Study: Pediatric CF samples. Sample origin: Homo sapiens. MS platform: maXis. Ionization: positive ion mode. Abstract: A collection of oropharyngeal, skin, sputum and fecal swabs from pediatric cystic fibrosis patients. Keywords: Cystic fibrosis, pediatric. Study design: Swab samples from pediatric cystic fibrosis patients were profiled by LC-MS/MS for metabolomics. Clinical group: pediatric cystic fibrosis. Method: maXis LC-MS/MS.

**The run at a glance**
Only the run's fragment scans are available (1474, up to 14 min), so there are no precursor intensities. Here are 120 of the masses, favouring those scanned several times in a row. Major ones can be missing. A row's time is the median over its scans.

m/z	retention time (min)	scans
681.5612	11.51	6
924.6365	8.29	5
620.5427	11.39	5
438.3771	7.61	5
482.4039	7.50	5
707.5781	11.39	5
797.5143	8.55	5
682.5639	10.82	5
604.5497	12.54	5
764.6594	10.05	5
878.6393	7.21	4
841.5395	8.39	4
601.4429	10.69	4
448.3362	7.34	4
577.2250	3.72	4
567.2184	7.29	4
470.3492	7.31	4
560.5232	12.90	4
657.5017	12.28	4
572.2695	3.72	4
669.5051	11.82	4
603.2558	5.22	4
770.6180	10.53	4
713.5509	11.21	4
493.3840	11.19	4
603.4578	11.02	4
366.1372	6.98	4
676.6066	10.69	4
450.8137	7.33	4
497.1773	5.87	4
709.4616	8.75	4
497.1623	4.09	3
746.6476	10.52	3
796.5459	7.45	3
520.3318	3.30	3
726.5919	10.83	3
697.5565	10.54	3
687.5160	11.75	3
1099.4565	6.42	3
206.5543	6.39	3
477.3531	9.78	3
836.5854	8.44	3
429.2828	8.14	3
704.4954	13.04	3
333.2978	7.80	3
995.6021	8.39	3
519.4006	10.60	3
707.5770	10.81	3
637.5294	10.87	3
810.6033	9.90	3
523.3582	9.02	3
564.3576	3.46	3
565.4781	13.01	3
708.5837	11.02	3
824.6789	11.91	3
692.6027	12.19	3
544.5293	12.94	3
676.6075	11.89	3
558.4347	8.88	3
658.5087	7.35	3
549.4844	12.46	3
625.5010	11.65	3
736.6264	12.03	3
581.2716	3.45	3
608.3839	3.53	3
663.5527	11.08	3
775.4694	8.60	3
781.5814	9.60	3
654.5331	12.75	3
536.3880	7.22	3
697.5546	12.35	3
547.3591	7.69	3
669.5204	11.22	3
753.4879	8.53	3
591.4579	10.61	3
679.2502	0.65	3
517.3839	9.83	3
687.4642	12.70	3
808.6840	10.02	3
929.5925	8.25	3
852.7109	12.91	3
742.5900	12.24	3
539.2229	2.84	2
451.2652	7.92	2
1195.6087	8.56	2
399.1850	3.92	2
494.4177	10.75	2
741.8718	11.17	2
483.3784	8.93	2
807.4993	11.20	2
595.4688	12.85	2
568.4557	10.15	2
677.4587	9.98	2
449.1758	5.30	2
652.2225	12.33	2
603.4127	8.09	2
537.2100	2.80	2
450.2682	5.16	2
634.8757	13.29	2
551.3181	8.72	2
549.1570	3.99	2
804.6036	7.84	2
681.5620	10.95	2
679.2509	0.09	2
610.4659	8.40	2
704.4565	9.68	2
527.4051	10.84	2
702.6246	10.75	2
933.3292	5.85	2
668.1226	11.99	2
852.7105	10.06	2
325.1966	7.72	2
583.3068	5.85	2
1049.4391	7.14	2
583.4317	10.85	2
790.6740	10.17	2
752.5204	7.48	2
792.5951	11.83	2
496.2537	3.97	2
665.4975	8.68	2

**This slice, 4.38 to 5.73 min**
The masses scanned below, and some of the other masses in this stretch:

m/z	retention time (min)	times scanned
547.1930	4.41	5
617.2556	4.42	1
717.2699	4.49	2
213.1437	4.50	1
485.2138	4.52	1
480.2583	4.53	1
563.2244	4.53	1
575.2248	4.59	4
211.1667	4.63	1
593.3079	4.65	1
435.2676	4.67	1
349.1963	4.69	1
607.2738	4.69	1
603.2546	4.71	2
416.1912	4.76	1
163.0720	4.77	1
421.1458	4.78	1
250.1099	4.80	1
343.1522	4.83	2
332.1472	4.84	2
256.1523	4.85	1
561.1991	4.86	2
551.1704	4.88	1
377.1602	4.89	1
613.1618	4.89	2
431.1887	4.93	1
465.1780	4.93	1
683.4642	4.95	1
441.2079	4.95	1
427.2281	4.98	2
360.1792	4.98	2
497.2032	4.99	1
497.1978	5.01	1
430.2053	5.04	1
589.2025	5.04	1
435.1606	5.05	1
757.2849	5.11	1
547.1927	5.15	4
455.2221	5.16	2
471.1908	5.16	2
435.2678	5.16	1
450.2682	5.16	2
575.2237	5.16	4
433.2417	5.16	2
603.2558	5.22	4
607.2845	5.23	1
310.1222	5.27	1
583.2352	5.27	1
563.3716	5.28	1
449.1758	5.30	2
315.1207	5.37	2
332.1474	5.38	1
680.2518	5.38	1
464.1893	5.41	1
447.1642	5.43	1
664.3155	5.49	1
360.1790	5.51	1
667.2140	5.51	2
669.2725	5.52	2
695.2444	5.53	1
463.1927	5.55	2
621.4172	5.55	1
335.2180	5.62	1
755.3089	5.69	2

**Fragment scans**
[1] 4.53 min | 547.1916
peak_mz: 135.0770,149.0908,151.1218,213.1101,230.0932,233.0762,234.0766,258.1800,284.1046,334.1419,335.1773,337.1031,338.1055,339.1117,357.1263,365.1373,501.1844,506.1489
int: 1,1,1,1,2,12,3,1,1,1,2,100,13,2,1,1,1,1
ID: Formula: undetermined. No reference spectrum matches.

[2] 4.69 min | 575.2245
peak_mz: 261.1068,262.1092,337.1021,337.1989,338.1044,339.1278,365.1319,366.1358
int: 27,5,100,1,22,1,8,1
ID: Ion formula probably C31H36NaO9+.
Annotated peaks: 337.1021 = C18H18NaO5+

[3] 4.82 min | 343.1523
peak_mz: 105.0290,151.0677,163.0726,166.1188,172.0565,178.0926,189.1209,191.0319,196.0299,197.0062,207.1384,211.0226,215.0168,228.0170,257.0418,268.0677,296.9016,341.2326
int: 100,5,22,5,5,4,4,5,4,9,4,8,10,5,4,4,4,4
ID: Ion formula probably C20H23O5+. Some main peaks are unassigned, so the spectrum may be mixed.

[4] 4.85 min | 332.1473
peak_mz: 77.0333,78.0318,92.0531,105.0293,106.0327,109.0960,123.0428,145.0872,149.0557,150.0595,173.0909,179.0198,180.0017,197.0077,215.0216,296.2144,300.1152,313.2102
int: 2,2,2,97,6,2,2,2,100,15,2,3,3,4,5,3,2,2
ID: Ion formula C18H22NO5+; adduct and structure open. This scan alone may not settle the call. Some main peaks are unassigned, so the spectrum may be mixed.

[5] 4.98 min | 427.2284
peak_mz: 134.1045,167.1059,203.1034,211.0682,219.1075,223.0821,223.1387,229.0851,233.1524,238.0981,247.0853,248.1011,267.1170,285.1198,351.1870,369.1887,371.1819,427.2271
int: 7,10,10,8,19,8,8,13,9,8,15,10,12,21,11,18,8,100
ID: Ion formula probably C20H36NaO8+. This ion alone may not settle the call.

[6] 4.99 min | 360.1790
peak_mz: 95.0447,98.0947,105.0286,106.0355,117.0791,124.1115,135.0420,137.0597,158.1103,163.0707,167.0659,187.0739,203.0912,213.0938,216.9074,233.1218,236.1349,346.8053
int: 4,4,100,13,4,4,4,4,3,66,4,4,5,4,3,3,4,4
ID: Ion formula probably C20H26NO5+. This scan alone may not settle the call. Some main peaks are unassigned, so the spectrum may be mixed.

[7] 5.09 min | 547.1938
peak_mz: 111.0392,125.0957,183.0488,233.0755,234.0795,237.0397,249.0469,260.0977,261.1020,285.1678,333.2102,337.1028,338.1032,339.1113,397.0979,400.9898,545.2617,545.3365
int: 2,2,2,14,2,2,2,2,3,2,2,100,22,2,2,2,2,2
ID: Ranked ion formulas (unconfirmed): C23H35N2O11S+, score 0.22. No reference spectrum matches.

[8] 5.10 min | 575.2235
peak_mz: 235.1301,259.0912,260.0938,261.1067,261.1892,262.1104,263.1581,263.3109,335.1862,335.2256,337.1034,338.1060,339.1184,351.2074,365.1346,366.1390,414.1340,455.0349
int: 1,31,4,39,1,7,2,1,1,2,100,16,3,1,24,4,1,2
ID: Ion formula probably C31H36NaO9+.
Annotated peaks: 337.1034 = C18H18NaO5+; 365.1346 = C20H22NaO5+

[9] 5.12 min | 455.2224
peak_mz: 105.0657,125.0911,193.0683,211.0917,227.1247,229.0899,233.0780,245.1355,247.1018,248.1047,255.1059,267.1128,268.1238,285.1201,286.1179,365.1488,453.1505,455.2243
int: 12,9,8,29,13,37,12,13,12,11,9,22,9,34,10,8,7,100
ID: Ion formula probably C21H36NaO9+. This ion alone may not settle the call.

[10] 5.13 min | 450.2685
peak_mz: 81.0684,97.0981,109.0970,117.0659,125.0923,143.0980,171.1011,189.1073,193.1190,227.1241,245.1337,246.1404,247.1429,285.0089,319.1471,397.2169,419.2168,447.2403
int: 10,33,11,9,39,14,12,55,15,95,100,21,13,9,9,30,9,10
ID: Ion formula probably C21H40NO9+. This scan alone may not settle the call. Some main peaks are unassigned, so the spectrum may be mixed.

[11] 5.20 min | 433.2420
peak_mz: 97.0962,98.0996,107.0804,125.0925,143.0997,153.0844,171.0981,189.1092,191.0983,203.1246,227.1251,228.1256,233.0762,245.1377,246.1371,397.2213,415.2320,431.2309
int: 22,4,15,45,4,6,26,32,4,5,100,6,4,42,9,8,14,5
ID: Ion formula probably C21H37O9+. This scan alone may not settle the call. Some main peaks are unassigned, so the spectrum may be mixed.

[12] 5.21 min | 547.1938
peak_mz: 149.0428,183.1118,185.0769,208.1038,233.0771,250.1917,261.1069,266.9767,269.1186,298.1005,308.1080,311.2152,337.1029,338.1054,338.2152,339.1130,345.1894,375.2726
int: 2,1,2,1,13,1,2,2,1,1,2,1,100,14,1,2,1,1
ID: Ranked ion formulas (unconfirmed): C23H35N2O11S+, score 0.14. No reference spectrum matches.

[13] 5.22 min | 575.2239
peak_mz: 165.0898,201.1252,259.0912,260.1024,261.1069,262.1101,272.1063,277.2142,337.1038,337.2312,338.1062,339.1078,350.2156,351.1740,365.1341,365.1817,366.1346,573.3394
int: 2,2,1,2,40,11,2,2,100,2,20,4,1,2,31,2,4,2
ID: Ion C31H36NaO9+, likely [M+Na]+ of C31H36O9; structure open.
Annotated peaks: 337.1038 = C18H18NaO5+; 365.1341 = C20H22NaO5+

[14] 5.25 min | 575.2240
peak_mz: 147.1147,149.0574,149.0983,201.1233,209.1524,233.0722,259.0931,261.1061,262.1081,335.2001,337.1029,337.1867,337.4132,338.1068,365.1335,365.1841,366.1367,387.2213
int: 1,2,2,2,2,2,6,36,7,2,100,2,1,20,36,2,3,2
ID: Ion C31H36NaO9+, likely [M+Na]+ of C31H36O9; structure open.
Annotated peaks: 259.0931 = C13H16NaO4+; 337.1029 = C18H18NaO5+; 365.1335 = C20H22NaO5+

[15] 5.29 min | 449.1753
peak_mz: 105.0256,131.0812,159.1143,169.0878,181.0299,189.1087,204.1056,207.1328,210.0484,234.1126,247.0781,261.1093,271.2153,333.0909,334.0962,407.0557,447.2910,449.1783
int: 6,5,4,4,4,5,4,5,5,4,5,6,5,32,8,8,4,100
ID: Ion formula probably C21H30NaO9+. This scan alone may not settle the call.

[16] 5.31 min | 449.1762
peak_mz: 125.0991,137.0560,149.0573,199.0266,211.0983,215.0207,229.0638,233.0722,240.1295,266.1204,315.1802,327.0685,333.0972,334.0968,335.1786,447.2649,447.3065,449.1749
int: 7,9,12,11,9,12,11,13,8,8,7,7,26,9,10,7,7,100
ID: Ion formula probably C21H30NaO9+. This scan alone may not settle the call.

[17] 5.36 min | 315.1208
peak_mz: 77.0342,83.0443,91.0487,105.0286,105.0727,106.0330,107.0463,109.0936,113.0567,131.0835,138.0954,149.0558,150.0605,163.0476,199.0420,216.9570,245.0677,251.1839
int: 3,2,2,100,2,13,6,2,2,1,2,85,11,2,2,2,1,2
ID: Ion formula C18H19O5+; adduct and structure open. This scan alone may not settle the call. Some main peaks are unassigned, so the spectrum may be mixed.

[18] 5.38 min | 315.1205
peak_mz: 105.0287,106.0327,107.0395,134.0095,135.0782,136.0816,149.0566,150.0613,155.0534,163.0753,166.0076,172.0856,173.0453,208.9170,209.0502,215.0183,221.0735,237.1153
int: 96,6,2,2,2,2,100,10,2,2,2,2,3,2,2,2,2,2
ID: Ion formula C18H19O5+; adduct and structure open. This scan alone may not settle the call. Some main peaks are unassigned, so the spectrum may be mixed.

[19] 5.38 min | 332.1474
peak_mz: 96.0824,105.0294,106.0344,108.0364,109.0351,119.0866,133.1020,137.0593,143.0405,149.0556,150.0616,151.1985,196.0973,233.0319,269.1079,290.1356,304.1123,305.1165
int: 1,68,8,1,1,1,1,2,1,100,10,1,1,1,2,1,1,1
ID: Ion formula C18H22NO5+; adduct and structure open. This scan alone may not settle the call. Some main peaks are unassigned, so the spectrum may be mixed.

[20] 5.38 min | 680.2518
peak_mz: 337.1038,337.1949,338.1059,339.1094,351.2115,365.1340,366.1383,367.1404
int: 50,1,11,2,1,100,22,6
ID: Ranked ion formulas (unconfirmed): C30H43NNaO15+, score 0.26. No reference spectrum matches.

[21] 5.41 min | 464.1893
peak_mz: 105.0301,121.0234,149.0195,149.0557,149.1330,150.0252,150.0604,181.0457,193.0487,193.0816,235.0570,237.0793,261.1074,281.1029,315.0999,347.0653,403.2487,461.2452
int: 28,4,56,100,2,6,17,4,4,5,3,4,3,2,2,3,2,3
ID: Ion formula C23H30NO9+; adduct and structure open. This scan alone may not settle the call. Some main peaks are unassigned, so the spectrum may be mixed.

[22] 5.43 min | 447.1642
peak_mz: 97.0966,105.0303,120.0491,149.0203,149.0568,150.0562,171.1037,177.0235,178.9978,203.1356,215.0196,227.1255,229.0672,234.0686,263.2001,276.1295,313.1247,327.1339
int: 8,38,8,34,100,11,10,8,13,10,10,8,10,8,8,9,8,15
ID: Ion formula probably C23H27O9+. This ion alone may not settle the call. Some main peaks are unassigned, so the spectrum may be mixed.

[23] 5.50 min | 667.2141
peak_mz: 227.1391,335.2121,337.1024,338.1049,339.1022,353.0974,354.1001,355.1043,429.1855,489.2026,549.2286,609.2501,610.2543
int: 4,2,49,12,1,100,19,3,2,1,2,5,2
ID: Ranked ion formulas (unconfirmed): C24H40N2NaO18+, score 0.28. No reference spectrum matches.

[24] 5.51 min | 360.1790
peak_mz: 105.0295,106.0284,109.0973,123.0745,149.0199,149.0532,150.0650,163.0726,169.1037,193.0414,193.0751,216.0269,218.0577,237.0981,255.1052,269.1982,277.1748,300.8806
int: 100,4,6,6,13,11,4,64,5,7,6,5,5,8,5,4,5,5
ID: Ion formula probably C20H26NO5+. Some main peaks are unassigned, so the spectrum may be mixed.

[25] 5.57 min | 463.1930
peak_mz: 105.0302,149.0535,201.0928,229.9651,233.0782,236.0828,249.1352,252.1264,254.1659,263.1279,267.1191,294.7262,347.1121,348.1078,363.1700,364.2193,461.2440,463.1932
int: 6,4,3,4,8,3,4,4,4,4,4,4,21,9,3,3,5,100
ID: Formula: undetermined. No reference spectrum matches.

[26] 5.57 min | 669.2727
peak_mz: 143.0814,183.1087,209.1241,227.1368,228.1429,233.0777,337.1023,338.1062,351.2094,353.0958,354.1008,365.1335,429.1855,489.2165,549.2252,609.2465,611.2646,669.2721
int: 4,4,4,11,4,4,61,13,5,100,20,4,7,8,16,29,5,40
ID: Ion formula probably C30H46NaO15+.
Annotated peaks: 351.2094 = C27H27+; 429.1855 = C22H30NaO7+; 489.2165 = C19H37O14+; 611.2646 = C28H44NaO13+ loss of C2H2O2; 669.2721 = C30H46NaO15+ (precursor)

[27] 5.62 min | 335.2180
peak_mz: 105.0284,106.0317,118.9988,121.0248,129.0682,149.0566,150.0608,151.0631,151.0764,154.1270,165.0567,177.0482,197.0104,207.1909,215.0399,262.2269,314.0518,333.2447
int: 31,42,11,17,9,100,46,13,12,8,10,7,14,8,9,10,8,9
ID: Ion formula probably C18H32NaO4+. Some main peaks are unassigned, so the spectrum may be mixed.

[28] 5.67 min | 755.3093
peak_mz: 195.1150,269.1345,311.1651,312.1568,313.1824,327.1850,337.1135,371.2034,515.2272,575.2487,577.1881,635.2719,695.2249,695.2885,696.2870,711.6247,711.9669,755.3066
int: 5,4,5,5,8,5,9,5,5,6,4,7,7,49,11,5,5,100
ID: Ion formula C34H52NaO17+; adduct and structure open. This scan alone may not settle the call.
Annotated peaks: 269.1345 = C12H22NaO5+; 312.1568 = C16H24O6+•; 337.1135 = C13H21O10+; 515.2272 = C19H40NaO14+; 575.2487 = C21H44NaO16+; 577.1881 = C26H34NaO13+; 755.3066 = C34H52NaO17+ (precursor)

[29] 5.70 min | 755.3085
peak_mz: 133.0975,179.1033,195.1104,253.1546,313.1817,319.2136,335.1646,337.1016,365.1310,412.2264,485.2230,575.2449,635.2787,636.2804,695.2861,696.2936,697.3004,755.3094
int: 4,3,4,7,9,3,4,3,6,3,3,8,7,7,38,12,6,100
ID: Ion formula probably C34H52NaO17+.
Annotated peaks: 179.1033 = C9H16NaO2+; 253.1546 = C16H22NaO+; 335.1646 = C22H23O3+; 365.1310 = C29H17+; 485.2230 = C20H37O13+; 575.2449 = C28H40NaO11+; 695.2861 = C32H48NaO15+ loss of C2H4O2; 697.3004 = C32H50NaO15+ loss of C2H2O2; 755.3094 = C34H52NaO17+ (precursor)

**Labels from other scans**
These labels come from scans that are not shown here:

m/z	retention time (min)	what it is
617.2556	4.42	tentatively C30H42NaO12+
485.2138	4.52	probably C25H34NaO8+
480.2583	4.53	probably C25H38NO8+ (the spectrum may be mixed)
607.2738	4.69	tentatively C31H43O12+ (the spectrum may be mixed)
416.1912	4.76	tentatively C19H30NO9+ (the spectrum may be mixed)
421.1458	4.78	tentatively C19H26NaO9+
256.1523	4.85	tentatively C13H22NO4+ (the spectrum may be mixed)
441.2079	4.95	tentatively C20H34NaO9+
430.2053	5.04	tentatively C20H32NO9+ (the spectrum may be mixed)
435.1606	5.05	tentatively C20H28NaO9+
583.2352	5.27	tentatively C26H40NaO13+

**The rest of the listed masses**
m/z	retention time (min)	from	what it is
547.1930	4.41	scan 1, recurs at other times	not assigned (perhaps background, or a peak's tail)
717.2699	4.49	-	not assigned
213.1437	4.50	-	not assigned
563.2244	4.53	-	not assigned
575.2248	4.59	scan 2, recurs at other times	tentatively C31H36NaO9+ (perhaps background, or a peak's tail)
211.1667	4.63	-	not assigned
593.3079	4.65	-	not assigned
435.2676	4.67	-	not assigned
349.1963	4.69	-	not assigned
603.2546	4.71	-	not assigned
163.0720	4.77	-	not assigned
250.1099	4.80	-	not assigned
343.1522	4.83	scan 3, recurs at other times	tentatively C20H23O5+ (the spectrum may be mixed) (perhaps background, or a peak's tail)
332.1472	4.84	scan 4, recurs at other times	probably C18H22NO5+ (the spectrum may be mixed) (perhaps background, or a peak's tail)
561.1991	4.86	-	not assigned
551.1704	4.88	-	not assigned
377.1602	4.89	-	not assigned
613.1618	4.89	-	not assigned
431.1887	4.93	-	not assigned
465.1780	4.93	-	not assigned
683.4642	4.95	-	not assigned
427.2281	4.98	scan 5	tentatively C20H36NaO8+
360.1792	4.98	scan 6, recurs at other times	tentatively C20H26NO5+ (the spectrum may be mixed) (perhaps background, or a peak's tail)
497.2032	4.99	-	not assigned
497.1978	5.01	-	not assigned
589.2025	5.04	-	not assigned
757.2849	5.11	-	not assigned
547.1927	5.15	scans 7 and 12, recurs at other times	not assigned (perhaps background, or a peak's tail)
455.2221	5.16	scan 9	tentatively C21H36NaO9+
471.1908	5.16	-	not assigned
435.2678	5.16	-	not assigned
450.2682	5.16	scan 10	tentatively C21H40NO9+ (the spectrum may be mixed)
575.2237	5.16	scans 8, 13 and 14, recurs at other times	probably C31H36O9 [M+Na]+ (perhaps background, or a peak's tail)
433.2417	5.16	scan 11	tentatively C21H37O9+ (the spectrum may be mixed)
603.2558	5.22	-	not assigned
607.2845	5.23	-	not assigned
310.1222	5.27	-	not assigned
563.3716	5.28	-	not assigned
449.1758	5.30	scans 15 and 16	tentatively C21H30NaO9+
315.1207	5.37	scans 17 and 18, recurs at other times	probably C18H19O5+ (the spectrum may be mixed) (perhaps background, or a peak's tail)
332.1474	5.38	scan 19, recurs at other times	probably C18H22NO5+ (the spectrum may be mixed) (perhaps background, or a peak's tail)
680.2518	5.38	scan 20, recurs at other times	not assigned (perhaps background, or a peak's tail)
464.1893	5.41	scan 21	probably C23H30NO9+ (the spectrum may be mixed)
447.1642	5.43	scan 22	tentatively C23H27O9+ (the spectrum may be mixed)
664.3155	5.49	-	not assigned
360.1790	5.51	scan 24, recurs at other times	tentatively C20H26NO5+ (the spectrum may be mixed) (perhaps background, or a peak's tail)
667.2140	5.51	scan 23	not assigned
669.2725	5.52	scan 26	tentatively C30H46NaO15+
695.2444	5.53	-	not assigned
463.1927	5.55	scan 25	not assigned
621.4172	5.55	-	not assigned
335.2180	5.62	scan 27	tentatively C18H32NaO4+ (the spectrum may be mixed)
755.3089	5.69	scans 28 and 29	probably C34H52NaO17+